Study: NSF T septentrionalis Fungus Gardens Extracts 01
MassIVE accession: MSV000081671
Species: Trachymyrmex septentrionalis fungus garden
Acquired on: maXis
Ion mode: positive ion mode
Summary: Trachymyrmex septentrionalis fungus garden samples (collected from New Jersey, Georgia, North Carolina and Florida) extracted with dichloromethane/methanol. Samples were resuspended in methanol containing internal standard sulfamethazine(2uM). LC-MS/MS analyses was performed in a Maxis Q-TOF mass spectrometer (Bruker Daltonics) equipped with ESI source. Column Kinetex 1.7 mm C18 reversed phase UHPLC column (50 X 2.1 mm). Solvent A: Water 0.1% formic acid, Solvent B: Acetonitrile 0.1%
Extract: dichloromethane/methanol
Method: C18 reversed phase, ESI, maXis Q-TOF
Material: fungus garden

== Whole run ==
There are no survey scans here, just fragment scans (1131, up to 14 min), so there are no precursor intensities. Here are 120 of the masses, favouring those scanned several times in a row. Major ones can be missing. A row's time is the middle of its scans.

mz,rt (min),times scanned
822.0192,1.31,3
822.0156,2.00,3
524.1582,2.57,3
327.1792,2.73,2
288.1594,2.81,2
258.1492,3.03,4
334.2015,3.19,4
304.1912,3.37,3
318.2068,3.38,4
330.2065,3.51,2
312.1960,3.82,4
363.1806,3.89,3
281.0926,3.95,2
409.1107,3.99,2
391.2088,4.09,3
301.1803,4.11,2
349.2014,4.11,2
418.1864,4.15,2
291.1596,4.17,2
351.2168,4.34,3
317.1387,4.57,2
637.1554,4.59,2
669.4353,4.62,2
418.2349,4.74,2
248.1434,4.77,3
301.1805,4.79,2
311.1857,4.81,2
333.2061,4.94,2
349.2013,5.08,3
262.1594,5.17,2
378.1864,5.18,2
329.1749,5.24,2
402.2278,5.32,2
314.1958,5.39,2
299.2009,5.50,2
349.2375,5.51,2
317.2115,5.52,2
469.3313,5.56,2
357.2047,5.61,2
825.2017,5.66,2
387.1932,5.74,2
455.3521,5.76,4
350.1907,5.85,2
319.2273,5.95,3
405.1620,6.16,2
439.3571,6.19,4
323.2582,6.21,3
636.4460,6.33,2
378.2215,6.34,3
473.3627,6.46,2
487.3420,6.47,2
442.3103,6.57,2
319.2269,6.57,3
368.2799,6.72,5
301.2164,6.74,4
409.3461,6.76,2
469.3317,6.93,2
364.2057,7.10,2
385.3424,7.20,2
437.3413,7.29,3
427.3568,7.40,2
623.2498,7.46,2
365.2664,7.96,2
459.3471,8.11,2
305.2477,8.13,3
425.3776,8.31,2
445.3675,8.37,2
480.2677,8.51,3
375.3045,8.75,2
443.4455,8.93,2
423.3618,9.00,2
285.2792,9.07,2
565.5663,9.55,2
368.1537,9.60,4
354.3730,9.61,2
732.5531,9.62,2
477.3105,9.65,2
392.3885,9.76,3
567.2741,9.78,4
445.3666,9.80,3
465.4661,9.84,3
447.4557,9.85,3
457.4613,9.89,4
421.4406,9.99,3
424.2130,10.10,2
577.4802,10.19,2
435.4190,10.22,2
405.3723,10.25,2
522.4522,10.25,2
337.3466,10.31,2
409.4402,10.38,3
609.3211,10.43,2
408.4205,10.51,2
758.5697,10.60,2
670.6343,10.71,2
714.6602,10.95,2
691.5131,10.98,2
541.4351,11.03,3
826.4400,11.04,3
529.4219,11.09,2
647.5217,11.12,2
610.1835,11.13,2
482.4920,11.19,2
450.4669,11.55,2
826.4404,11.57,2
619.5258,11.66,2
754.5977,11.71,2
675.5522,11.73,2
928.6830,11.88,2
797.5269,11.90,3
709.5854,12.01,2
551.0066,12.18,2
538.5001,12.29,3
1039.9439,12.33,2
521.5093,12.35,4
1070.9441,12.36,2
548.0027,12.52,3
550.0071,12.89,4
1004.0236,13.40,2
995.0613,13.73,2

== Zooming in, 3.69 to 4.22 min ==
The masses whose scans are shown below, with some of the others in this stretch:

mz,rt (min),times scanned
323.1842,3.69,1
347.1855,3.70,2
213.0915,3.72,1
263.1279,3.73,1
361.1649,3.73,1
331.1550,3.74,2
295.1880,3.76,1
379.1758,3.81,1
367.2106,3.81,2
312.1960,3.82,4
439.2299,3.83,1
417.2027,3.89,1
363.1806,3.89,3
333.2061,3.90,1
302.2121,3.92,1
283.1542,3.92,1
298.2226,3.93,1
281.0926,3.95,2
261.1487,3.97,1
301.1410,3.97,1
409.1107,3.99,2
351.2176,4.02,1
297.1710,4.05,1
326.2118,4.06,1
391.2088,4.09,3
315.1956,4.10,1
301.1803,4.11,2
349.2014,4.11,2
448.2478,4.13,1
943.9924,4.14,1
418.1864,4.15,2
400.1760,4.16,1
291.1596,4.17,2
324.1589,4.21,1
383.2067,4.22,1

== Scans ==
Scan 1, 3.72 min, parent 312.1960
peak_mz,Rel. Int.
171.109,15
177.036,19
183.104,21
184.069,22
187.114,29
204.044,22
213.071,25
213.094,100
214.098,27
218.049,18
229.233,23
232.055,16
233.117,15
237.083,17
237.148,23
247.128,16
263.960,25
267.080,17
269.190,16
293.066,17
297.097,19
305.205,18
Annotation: Ion formula probably C20H26NO2+. A better scan would help confirm this. Some main peaks are unassigned, so the spectrum may be mixed.

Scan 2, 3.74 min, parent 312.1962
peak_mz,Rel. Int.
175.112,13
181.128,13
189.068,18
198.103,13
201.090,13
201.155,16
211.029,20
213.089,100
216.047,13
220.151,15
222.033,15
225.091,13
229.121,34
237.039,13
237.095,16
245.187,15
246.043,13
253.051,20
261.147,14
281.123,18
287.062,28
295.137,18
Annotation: Ion formula probably C20H26NO2+. A better scan would help confirm this. Some main peaks are unassigned, so the spectrum may be mixed.

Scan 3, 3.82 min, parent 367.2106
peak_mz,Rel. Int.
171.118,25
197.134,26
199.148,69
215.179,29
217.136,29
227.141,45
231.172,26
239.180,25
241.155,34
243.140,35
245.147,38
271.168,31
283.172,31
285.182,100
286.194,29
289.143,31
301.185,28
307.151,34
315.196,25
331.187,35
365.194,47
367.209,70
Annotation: Ion formula probably C20H31O6+.

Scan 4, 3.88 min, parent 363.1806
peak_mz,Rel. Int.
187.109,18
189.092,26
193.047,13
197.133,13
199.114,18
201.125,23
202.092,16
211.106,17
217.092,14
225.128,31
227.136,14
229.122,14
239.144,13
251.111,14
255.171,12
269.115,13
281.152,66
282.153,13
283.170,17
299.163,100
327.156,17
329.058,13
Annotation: Ion C20H27O6+, likely [M+H]+ of C20H26O6; structure open.

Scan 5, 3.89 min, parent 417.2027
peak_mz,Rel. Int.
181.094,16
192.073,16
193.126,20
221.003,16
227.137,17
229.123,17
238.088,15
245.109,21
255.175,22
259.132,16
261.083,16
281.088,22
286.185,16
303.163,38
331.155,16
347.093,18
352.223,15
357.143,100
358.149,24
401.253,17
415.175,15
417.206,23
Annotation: Composition C22H29N2O6+; not identified further. A better scan would help confirm this.

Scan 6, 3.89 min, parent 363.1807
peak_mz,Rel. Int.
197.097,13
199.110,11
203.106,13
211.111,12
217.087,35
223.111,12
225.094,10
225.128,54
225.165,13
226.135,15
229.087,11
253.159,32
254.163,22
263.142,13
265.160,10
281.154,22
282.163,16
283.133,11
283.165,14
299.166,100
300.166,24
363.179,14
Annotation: Ion C20H27O6+, likely [M+H]+ of C20H26O6; structure open.

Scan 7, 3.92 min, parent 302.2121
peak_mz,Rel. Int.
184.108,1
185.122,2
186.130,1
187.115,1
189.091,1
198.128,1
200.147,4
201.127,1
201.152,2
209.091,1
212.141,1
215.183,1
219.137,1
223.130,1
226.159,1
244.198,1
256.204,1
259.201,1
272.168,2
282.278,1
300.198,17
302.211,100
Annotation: Ion formula probably C19H28NO2+. A better scan would help confirm this.

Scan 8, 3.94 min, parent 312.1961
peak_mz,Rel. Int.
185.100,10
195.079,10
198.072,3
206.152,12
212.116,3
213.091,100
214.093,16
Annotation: Ion formula probably C20H26NO2+. A better scan would help confirm this. Confidence 0.83.
Peak assignments:
  213.091: C14H13O2+ (C6H13N lost)
  195.079: C14H11O+

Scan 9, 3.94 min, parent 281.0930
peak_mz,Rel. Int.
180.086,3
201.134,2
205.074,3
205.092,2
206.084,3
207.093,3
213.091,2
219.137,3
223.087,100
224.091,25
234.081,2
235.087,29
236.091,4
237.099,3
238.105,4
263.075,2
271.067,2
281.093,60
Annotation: Neutral losses: CH2O2 to 235.087. Tentative formulas, best first: C16H13N2O3+, score 0.24.

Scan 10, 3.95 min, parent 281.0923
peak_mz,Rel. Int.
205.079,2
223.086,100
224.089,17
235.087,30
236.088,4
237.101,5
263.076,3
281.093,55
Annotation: Neutral losses: CH2O2 to 235.087. Tentative formulas, best first: C16H13N2O3+, score 0.72. Top candidate: [M+H]+ of C16H12N2O3. Under C16H13N2O3+: assigned product ions: 235.087 C15H11N2O+, 223.086 C14H11N2O+.

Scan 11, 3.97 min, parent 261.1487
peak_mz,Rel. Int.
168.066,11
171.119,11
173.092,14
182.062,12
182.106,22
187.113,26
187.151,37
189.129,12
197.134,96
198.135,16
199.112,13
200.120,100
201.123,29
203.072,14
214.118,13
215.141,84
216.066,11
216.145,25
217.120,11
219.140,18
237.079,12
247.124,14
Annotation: Ion formula probably C16H21O3+.

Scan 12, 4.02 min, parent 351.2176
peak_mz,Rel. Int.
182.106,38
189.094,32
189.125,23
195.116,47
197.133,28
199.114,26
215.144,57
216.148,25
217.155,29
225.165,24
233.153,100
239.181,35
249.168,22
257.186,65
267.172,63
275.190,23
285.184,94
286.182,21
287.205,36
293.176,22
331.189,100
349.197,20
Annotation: Composition C20H31O5+; not identified further. A better scan would help confirm this. Some main peaks are unassigned, so the spectrum may be mixed.

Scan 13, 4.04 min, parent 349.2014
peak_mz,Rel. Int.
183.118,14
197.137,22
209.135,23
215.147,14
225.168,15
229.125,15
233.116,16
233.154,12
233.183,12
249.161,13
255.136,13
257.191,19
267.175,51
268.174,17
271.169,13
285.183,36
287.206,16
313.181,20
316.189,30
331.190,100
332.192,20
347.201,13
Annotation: Ion C20H29O5+, likely [M+H]+ of C20H28O5; structure open.

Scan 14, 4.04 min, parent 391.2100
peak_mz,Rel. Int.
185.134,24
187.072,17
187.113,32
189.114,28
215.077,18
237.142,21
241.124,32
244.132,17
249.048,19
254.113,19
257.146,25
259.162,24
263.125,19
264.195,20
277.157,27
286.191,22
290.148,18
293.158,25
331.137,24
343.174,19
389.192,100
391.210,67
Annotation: Ion formula probably C20H32NaO6+. A better scan would help confirm this.

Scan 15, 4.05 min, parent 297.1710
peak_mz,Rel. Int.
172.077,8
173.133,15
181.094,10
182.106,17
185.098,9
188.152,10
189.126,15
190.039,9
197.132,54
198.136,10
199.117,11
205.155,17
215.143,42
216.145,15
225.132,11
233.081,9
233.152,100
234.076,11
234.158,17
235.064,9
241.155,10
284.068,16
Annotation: Composition C16H25O5+; not identified further. A better scan would help confirm this.

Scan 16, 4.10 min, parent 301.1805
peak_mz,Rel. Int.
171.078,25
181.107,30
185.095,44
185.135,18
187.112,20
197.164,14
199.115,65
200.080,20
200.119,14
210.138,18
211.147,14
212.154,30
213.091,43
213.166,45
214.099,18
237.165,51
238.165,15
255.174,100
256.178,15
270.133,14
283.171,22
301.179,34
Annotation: Ion formula probably C19H25O3+.

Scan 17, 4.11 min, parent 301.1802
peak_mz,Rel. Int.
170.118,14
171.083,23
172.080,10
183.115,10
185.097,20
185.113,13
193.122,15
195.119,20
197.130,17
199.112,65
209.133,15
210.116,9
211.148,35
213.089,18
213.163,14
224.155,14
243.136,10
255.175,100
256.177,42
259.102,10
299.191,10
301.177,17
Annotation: Composition C19H25O3+; not identified further. Confidence 0.95.
Peak assignments:
  301.177: precursor
  255.175: C18H23O+ (CH2O2 lost)
  224.155: C17H20+•
  213.163: C16H21+ (C3H4O3 lost)
  211.148: C16H19+ (C3H6O3 lost)
  209.133: C16H17+ (C3H8O3 lost)
  199.112: C14H15O+
  193.122: C12H17O2+

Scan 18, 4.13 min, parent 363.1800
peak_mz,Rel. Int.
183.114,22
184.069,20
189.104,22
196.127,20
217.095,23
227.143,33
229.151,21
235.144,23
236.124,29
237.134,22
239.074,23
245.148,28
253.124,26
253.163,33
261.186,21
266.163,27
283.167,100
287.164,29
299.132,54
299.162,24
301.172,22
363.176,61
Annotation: No annotation.

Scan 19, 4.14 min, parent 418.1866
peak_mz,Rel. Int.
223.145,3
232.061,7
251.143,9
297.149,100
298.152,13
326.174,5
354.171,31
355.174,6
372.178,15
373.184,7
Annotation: Ion C22H28NO7+, likely [M+H]+ of C22H27NO7; structure open. Confidence 0.91.
Peak assignments:
  354.171: C21H24NO4+ (CH2O2 + H2O lost)
  326.174: C20H24NO3+ (C2H4O4 lost)
  297.149: C19H21O3+
  251.143: C18H19O+
  232.061: C12H10NO4+

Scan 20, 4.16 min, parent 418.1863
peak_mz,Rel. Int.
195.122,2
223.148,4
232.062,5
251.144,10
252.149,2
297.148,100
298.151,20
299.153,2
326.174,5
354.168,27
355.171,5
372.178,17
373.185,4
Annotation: Ion C22H28NO7+, likely [M+H]+ of C22H27NO7; structure open. Confidence 0.93.
Peak assignments:
  354.168: C21H24NO4+ (CH2O2 + H2O lost)
  326.174: C20H24NO3+ (C2H4O4 lost)
  297.148: C19H21O3+
  251.144: C18H19O+
  223.148: C17H19+

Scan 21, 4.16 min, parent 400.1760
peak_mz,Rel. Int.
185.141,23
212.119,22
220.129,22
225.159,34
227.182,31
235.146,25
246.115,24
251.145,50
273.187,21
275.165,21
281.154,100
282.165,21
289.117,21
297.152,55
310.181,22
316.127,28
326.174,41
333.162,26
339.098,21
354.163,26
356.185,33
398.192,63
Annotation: Ion formula probably C22H26NO6+. A better scan would help confirm this.

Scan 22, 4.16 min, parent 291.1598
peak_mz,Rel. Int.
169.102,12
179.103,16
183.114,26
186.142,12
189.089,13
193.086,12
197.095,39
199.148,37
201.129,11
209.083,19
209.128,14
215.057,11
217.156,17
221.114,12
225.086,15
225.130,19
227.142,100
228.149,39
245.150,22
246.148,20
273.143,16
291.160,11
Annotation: Ion formula probably C17H23O4+.

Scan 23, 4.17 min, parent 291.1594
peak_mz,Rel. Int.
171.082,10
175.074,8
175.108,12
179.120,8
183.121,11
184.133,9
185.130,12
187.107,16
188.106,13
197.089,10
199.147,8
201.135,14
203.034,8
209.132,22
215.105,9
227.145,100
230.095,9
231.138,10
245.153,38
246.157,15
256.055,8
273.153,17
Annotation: Composition C17H23O4+; not identified further.

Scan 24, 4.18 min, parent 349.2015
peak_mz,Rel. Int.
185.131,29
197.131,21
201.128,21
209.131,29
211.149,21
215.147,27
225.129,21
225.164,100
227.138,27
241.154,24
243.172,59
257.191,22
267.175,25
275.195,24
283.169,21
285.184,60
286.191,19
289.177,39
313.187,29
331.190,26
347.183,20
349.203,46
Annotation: Ion formula probably C20H29O5+.

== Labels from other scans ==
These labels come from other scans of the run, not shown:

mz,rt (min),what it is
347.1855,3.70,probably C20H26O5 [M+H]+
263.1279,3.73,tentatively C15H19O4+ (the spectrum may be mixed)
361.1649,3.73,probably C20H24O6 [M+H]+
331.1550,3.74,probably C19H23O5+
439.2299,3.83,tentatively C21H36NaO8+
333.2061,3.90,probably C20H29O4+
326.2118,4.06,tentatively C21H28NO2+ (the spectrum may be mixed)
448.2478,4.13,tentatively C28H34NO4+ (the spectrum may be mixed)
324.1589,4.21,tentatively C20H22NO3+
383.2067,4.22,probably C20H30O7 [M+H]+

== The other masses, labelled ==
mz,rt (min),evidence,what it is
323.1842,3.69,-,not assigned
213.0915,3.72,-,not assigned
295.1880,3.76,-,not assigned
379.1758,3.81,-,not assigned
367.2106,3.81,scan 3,tentatively C20H31O6+
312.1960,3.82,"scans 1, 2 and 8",tentatively C20H26NO2+ (the spectrum may be mixed)
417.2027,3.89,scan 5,probably C22H29N2O6+
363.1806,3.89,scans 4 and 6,probably C20H26O6 [M+H]+
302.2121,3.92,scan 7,tentatively C19H28NO2+
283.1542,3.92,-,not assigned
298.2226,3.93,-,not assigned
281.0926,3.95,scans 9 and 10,not assigned
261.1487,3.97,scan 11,tentatively C16H21O3+
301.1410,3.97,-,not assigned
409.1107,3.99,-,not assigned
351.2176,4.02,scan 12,probably C20H31O5+ (the spectrum may be mixed)
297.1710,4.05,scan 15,probably C16H25O5+
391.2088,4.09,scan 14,tentatively C20H32NaO6+
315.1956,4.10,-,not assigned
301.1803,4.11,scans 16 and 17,tentatively C19H25O3+
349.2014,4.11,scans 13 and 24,probably C20H28O5 [M+H]+
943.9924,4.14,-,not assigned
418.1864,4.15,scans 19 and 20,probably C22H27NO7 [M+H]+
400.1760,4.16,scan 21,tentatively C22H26NO6+
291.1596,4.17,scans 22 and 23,tentatively C17H23O4+